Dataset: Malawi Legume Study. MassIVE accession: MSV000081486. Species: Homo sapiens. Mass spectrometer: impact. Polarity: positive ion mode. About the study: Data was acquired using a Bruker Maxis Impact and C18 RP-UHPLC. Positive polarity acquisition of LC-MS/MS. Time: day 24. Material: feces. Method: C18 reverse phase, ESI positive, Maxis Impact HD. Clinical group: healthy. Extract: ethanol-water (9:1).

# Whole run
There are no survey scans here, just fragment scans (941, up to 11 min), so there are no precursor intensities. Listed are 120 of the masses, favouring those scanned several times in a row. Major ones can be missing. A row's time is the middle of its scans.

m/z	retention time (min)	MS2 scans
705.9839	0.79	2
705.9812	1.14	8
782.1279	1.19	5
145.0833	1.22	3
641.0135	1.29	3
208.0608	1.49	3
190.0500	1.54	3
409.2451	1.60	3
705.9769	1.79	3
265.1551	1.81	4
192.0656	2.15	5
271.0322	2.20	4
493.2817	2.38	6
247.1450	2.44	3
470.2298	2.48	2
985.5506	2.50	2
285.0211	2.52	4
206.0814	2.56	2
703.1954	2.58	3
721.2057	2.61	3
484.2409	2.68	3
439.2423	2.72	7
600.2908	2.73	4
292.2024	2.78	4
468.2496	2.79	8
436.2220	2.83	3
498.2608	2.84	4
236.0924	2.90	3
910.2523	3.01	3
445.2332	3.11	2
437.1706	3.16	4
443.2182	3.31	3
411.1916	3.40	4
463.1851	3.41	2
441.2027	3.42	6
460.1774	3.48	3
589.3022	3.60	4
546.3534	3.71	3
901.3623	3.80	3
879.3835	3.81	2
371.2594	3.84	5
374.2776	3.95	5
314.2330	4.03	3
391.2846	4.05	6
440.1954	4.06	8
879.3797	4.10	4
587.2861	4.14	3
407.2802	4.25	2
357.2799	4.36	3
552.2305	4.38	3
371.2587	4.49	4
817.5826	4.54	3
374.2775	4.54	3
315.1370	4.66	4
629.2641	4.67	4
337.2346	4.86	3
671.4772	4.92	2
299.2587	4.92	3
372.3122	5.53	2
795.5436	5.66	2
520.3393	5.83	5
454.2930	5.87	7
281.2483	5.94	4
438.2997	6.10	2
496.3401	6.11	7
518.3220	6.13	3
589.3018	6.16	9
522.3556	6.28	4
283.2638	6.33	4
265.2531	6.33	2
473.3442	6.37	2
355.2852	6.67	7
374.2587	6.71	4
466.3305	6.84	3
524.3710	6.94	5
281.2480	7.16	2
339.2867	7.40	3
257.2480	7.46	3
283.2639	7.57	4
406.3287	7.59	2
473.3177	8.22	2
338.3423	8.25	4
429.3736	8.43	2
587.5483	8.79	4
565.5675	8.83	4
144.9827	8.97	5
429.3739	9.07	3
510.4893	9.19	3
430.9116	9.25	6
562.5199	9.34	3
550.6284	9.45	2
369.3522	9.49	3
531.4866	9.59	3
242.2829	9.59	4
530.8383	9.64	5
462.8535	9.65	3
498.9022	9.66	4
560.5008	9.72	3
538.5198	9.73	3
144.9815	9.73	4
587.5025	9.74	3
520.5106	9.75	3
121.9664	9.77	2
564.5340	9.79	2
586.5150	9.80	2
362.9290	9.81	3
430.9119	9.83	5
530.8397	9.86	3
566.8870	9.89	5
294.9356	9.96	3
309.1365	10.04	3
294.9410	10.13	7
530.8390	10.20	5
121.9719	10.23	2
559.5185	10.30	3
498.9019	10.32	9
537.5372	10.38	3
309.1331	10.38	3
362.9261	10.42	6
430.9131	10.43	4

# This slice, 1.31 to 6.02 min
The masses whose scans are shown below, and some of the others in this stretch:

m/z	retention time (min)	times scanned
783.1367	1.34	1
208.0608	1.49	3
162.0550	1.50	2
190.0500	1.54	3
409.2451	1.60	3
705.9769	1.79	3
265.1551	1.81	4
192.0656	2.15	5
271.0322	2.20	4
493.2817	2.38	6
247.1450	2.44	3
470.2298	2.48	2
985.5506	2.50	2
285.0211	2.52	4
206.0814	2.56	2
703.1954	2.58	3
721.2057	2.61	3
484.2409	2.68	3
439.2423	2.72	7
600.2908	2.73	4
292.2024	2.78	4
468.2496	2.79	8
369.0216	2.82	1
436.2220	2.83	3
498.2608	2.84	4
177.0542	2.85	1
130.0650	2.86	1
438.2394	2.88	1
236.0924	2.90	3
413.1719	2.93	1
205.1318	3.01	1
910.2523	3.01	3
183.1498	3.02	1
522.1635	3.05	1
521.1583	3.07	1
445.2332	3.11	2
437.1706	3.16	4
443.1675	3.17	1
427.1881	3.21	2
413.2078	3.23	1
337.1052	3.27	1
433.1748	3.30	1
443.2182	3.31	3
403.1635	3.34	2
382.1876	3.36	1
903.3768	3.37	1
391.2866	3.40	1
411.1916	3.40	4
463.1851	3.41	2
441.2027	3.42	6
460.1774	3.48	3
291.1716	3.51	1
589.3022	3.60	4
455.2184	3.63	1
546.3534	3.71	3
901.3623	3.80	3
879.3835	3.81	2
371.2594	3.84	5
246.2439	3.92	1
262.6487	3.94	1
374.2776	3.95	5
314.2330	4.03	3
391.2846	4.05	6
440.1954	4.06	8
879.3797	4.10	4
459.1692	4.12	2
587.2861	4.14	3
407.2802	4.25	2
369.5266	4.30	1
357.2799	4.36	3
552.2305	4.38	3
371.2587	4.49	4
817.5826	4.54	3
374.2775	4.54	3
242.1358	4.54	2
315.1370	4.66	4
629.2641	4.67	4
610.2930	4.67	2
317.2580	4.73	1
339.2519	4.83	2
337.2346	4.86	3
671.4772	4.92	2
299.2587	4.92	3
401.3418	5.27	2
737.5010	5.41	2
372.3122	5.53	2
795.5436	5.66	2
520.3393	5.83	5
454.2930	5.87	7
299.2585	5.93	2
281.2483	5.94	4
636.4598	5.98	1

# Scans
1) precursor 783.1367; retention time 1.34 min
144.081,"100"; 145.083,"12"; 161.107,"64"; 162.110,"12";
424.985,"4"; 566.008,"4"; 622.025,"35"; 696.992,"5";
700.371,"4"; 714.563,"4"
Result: Small ions: 161.107 C10H13N2+, 144.081 C10H10N+. No confident formula. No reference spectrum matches.

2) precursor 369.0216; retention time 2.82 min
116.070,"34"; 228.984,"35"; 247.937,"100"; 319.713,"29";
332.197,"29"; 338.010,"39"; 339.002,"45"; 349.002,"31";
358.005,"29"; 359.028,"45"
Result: Small ions: 116.070 C5H10NO2+. No confident formula. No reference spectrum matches.

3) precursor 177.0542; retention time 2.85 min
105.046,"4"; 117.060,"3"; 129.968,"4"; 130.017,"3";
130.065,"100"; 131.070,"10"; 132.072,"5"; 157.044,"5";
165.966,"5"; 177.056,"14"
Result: Ion formula C10H9O3+; adduct and structure open. Possibly formed in the source. Some main peaks are unassigned, so the spectrum may be mixed.

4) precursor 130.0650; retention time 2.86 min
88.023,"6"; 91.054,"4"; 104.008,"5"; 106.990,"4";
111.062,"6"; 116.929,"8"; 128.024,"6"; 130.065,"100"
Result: Tentative composition C9H8N+. A better scan would help confirm this.

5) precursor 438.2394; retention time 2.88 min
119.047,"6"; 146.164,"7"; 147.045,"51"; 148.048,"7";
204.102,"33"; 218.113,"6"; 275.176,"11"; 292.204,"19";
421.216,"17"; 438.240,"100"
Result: Likely Dicoumaroyl Spermidine, O=C(C=Cc1ccc(O)cc1)NCCCCNCCCNC(=O)C=Cc1ccc(O)cc1 (C25H31N3O4, [M+H]+). Estimated probability 0.72.
Fragment ions: 119.047 = C6H5N3+• | 146.164 = C7H20N3+ | 204.102 = C12H14NO2+ (piece *CCCNC(=O)C=Cc1ccc(O)cc1) | 218.113 = C8H16N3O4+ | 275.176 = C16H23N2O2+ (C9H9NO2 lost) | 292.204 = C21H26N+ (C4H6N2O4 lost) | 438.240 = C25H32N3O4+ precursor
Ranked candidates for C25H31N3O4 [M+H]+: 72% Dicoumaroyl Spermidine, O=C(C=Cc1ccc(O)cc1)NCCCCNCCCNC(=O)C=Cc1ccc(O)cc1 | 7% O=C1CC(c2ccc(O)cc2)NCCCN(C(=O)C=Cc2ccc(O)cc2)CCCCN1 | 21% other

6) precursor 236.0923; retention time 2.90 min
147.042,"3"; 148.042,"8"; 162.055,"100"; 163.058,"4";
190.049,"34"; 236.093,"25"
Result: Ion C12H14NO4+, likely [M+H]+ of C12H13NO4; structure open. A better scan would help confirm this. Estimated probability 0.90.
Fragment ions: 162.055 = C9H8NO2+ (C3H6O2 lost) | 190.049 = C10H8NO3+ (C2H6O lost) | 236.093 = C12H14NO4+ precursor

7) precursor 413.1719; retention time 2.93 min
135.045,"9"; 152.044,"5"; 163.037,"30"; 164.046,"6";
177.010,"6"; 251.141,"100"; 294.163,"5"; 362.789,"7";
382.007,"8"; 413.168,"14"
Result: Tentative composition C22H25N2O6+. A better scan would help confirm this.

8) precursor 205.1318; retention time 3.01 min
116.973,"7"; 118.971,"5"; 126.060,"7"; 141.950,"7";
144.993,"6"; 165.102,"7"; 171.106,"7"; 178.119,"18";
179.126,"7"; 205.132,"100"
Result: Ion formula C10H18N2NaO+; adduct and structure open. A better scan would help confirm this.

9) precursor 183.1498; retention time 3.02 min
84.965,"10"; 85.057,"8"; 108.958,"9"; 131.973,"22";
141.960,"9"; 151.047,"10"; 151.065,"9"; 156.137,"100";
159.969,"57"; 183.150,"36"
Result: Ion formula C10H19N2O+; adduct and structure open. A better scan would help confirm this. Some main peaks are unassigned, so the spectrum may be mixed.

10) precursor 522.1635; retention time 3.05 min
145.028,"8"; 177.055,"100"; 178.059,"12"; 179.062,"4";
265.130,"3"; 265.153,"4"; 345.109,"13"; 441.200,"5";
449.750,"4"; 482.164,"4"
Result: Tentative composition C24H29N2O9S+. The selected precursor is its M+1 isotope peak. Estimated probability 0.58.

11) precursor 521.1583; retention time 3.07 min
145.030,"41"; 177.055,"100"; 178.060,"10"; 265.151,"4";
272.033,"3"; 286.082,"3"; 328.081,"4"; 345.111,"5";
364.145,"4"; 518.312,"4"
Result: Tentative composition C24H29N2O9S+. A better scan would help confirm this.

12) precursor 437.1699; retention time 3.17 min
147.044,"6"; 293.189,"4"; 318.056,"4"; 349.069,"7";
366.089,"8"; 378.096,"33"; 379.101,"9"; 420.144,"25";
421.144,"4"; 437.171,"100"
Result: Tentative composition C24H25N2O6+. A better scan would help confirm this. Estimated probability 0.74.
Fragment ions: 147.044 = C9H7O2+ | 293.189 = C21H25O+ (C3N2O5 lost) | 349.069 = C20H13O6+ (C4H12N2 lost) | 378.096 = C21H16NO6+ (C3H9N lost) | 420.144 = C24H22NO6+ (NH3 lost) | 437.171 = C24H25N2O6+ precursor

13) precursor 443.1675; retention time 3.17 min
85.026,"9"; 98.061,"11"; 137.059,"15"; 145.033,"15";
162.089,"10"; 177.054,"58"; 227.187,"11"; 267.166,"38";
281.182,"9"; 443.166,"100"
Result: Tentative composition C22H28NaO8+. A better scan would help confirm this.

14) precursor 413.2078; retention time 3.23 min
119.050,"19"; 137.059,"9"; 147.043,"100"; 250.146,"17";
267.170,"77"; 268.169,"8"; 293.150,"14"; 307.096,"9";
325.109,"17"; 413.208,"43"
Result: Ion C23H29N2O5+, likely [M+H]+ of C23H28N2O5; structure open. Estimated probability 0.78.
Fragment ions: 119.050 = C8H7O+ | 137.059 = C8H9O2+ | 147.043 = C9H7O2+ | 250.146 = C17H18N2+• | 267.170 = C14H23N2O3+ (C9H6O2 lost) | 268.169 = C18H22NO+ (C5H7NO4 lost) | 293.150 = C15H21N2O4+ (C8H8O lost) | 413.208 = C23H29N2O5+ precursor

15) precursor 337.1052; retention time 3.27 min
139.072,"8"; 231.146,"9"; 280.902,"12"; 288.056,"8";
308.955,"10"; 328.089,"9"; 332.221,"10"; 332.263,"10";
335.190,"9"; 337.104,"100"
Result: Tentative composition C18H18NaO5+. This ion alone may not settle the call.

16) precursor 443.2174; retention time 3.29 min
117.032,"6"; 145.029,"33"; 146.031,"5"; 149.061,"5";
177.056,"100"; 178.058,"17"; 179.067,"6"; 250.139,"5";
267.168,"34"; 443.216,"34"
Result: Ion formula C24H31N2O6+; adduct and structure open.

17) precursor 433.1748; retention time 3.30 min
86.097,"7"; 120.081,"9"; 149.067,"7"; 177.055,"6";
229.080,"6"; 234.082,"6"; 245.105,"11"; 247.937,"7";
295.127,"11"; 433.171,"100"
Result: Ion formula C23H26N2NaO5+; adduct and structure open. This ion alone may not settle the call.

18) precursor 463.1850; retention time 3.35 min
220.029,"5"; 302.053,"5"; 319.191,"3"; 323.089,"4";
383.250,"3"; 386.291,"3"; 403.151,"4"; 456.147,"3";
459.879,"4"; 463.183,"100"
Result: Ion formula C24H28N2NaO6+; adduct and structure open. A better scan would help confirm this.

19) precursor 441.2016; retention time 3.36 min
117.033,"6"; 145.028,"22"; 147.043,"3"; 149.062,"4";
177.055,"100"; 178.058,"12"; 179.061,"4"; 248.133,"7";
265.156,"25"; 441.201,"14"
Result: Likely Diferuloyl putrescine, COc1cc(C=CC(=O)NCCCCNC(=O)C=Cc2ccc(O)c(OC)c2)ccc1O (C24H28N2O6, [M+H]+). Estimated probability 0.80. Likely class: Cinnamic acids and derivatives.
Fragment ions: 117.033 = C8H5O+ | 145.028 = C9H5O2+ | 177.055 = C10H9O3+ feruloyl acylium | 441.201 = C24H29N2O6+ precursor
Ranked candidates for C24H28N2O6 [M+H]+: 80% Diferuloyl putrescine, COc1cc(C=CC(=O)NCCCCNC(=O)C=Cc2ccc(O)c(OC)c2)ccc1O | 20% other

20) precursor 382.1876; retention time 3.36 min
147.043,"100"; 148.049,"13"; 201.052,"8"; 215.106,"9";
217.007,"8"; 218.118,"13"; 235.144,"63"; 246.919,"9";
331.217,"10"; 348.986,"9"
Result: Tentative composition C20H24N5O3+. Estimated probability 0.52.
Fragment ions: 147.043 = C9H7O2+ | 215.106 = C14H15O2+ (C6H9N5O lost) | 218.118 = C13H16NO2+ (C7H8N4O lost) | 235.144 = C13H19N2O2+ (C7H5N3O lost)

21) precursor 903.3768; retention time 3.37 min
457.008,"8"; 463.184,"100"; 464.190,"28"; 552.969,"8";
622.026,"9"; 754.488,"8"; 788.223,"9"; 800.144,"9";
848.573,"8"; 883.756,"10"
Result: Appears at about the same time as scan 19, and the two masses fit one molecule, C24H28N2O6, as [M+H]+ there and [2M+Na]+ here. Likely Diferuloyl putrescine, COc1cc(C=CC(=O)NCCCCNC(=O)C=Cc2ccc(O)c(OC)c2)ccc1O (C24H28N2O6, [2M+Na]+). This ion alone may not settle the call. Estimated probability 0.85.

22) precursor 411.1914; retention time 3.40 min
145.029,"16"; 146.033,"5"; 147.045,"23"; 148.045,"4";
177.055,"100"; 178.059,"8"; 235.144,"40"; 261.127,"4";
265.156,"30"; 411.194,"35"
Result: Likely COc1cc(C=CC(=O)NCCCCNC(=O)C=Cc2ccc(O)cc2)ccc1O (C23H26N2O5, [M+H]+). Estimated probability 0.72.
Fragment ions: 147.045 = C9H7O2+ coumaroyl acylium | 177.055 = C10H9O3+ feruloyl acylium | 235.144 = C13H19N2O2+ (piece *NCCCCNC(=O)C=Cc1ccc(O)cc1) | 411.194 = C23H27N2O5+ precursor
Ranked candidates for C23H26N2O5 [M+H]+: 72% COc1cc(C=CC(=O)NCCCCNC(=O)C=Cc2ccc(O)cc2)ccc1O | 4% Coumaroyl feruloylputrescine, COc1cc(C=CC(=O)N(CCCCN)C(=O)C=Cc2ccc(O)cc2)ccc1O | 24% other

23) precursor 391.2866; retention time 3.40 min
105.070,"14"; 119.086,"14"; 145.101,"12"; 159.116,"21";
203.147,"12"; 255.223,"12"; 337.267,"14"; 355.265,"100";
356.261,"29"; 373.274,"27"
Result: Ion formula C24H39O4+; adduct and structure open. A better scan would help confirm this.

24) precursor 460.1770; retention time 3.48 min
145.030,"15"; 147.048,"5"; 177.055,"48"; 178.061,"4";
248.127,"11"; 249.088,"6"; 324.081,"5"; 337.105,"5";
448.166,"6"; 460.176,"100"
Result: Tentative composition C27H26NO6+. A better scan would help confirm this.

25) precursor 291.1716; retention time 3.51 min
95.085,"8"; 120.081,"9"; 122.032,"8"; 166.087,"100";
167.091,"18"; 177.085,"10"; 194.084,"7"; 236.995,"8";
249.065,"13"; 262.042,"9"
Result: Tentative composition C16H23N2O3+. A better scan would help confirm this.

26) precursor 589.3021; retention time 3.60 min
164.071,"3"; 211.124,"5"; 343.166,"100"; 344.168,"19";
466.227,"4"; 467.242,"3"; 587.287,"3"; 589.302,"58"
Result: Tentatively C=CC1=C(C)C(CC2=NC(=Cc3[nH]c(CC4NC(=O)C(C)=C4CC)c(C)c3CCC(=O)O)C(CCC(=O)O)=C2C)NC1=O (C33H40N4O6, [M+H]+). Estimated probability 0.59. Likely class: Tetrapyrroles and derivatives.
Fragment ions: 211.124 = C14H15N2+ | 343.166 = C19H23N2O4+ | 589.302 = C33H41N4O6+ precursor
Ranked candidates for C33H40N4O6 [M+H]+: 59% C=CC1=C(C)C(CC2=NC(=Cc3[nH]c(CC4NC(=O)C(C)=C4CC)c(C)c3CCC(=O)O)C(CCC(=O)O)=C2C)NC1=O | 41% other

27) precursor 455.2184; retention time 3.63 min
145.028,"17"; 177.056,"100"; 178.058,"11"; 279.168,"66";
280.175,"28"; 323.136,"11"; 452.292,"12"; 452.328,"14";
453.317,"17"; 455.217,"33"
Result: Ion C25H31N2O6+, likely [M+H]+ of C25H30N2O6; structure open.

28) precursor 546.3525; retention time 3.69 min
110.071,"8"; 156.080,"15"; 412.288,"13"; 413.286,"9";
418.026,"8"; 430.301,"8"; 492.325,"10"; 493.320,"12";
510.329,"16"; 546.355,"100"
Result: Ion formula C30H48N3O6+; adduct and structure open. A better scan would help confirm this.

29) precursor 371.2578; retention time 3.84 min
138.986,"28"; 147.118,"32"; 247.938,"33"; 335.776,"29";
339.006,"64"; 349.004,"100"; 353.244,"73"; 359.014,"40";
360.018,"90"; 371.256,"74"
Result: Tentative composition C24H35O3+. A better scan would help confirm this. Some main peaks are unassigned, so the spectrum may be mixed.

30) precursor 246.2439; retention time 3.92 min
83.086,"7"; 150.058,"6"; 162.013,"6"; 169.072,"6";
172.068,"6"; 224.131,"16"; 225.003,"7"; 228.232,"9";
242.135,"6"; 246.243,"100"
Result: Tentative composition C14H32NO2+. A better scan would help confirm this.

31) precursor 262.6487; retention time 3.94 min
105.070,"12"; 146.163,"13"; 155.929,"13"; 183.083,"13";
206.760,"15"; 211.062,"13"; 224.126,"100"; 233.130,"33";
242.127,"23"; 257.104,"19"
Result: No confident formula. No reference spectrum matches.

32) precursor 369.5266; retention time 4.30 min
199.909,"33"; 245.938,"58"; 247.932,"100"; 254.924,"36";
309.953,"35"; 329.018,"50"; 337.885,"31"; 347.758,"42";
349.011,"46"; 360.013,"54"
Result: Reads as inorganic or metal-containing ion. Estimated probability 0.65.

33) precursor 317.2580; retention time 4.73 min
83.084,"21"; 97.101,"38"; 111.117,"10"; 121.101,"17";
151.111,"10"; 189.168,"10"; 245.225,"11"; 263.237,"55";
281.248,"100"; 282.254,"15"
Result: Small ions: 121.101 C9H13+, 111.117 C8H15+, 97.101 C7H13+. No confident formula. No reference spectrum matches.

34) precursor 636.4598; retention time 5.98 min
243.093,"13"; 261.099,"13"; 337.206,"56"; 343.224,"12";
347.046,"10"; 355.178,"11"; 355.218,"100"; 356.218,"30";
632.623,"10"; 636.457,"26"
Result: Tentative composition C33H67NO8P+.

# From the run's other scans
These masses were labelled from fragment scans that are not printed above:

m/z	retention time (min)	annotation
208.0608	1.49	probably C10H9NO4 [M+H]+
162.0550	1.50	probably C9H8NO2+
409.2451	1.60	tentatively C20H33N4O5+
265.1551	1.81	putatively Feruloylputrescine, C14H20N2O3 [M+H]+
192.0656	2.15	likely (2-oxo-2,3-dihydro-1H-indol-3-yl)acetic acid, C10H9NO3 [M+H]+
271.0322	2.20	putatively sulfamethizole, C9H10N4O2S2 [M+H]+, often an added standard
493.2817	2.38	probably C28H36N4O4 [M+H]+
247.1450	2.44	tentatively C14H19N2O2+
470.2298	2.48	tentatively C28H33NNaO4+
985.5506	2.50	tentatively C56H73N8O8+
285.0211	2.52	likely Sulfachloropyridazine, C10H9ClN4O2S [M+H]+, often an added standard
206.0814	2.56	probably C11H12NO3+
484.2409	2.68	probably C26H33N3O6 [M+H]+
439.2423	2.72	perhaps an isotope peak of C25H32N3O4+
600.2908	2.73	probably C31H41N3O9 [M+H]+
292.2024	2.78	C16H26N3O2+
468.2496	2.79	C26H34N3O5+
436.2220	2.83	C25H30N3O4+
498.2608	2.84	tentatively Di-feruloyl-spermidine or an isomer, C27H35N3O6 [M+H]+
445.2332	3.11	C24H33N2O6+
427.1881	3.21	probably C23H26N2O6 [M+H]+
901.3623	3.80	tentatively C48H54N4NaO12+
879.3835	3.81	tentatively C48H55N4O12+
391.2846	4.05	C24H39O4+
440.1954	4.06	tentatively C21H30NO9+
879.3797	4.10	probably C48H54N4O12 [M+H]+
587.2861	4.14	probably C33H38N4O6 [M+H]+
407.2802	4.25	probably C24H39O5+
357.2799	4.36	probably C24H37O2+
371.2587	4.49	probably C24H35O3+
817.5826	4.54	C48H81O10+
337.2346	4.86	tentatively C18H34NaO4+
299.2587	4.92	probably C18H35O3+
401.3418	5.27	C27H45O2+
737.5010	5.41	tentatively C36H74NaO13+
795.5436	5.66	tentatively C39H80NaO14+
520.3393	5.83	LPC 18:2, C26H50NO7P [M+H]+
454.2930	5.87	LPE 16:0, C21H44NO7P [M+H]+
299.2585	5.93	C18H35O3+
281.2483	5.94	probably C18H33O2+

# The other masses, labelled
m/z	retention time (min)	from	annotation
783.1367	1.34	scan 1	not assigned
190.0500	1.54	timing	probably [M+H-H2O]+ of the molecule that gives 208.0608 (C10H9NO4)
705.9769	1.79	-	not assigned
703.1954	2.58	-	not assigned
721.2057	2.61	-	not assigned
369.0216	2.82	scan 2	not assigned
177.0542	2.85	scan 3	probably C10H9O3+ (the spectrum may be mixed)
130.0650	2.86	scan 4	tentatively C9H8N+
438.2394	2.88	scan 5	likely Dicoumaroyl Spermidine, C25H31N3O4 [M+H]+
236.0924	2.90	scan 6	probably C12H13NO4 [M+H]+
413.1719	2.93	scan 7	tentatively C22H25N2O6+
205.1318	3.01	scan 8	probably C10H18N2NaO+
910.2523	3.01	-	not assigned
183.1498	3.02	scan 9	probably C10H19N2O+ (the spectrum may be mixed)
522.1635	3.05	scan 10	perhaps an isotope peak of C24H29N2O9S+
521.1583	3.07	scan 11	tentatively C24H29N2O9S+
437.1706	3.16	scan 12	tentatively C24H25N2O6+
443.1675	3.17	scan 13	tentatively C22H28NaO8+
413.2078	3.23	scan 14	probably C23H28N2O5 [M+H]+
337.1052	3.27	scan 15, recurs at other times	tentatively C18H18NaO5+ (perhaps background, or a peak's tail)
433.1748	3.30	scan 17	probably C23H26N2NaO5+
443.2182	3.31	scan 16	probably C24H31N2O6+
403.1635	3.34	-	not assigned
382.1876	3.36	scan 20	tentatively C20H24N5O3+
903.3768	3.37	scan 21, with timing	probably [2M+Na]+ of the molecule that gives 441.2027 (likely Diferuloyl putrescine)
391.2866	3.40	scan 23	probably C24H39O4+
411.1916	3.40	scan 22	likely COc1cc(C=CC(=O)NCCCCNC(=O)C=Cc2ccc(O)cc2)ccc1O, C23H26N2O5 [M+H]+
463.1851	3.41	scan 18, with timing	probably [M+Na]+ of the molecule that gives 441.2027 (likely Diferuloyl putrescine)
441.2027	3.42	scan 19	likely Diferuloyl putrescine, C24H28N2O6 [M+H]+
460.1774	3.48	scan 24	tentatively C27H26NO6+
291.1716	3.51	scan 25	tentatively C16H23N2O3+
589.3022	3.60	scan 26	tentatively C=CC1=C(C)C(CC2=NC(=Cc3[nH]c(CC4NC(=O)C(C)=C4CC)c(C)c3CCC(=O)O)C(CCC(=O)O)=C2C)NC1=O, C33H40N4O6 [M+H]+
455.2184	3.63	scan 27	probably C25H30N2O6 [M+H]+
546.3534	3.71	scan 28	probably C30H48N3O6+
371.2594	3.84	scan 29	tentatively C24H35O3+ (the spectrum may be mixed)
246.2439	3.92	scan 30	tentatively C14H32NO2+
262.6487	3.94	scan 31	not assigned
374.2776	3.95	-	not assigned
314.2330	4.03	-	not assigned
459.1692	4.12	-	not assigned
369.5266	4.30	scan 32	probably an inorganic or metal-containing ion
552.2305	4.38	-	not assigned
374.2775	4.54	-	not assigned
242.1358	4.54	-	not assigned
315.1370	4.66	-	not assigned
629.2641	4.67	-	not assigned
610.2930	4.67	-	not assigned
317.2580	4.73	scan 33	not assigned
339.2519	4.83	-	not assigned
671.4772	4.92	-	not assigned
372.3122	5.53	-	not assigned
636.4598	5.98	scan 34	tentatively C33H67NO8P+

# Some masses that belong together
- At 1.49 min, 2 masses probably come from one molecule, C10H9NO4: 208.0608 [M+H]+ and 190.0500 [M+H-H2O]+.
- At 3.42 min, 3 masses probably come from one molecule, likely Diferuloyl putrescine (C24H28N2O6): 441.2027 [M+H]+, 463.1851 [M+Na]+ and 903.3768 [2M+Na]+.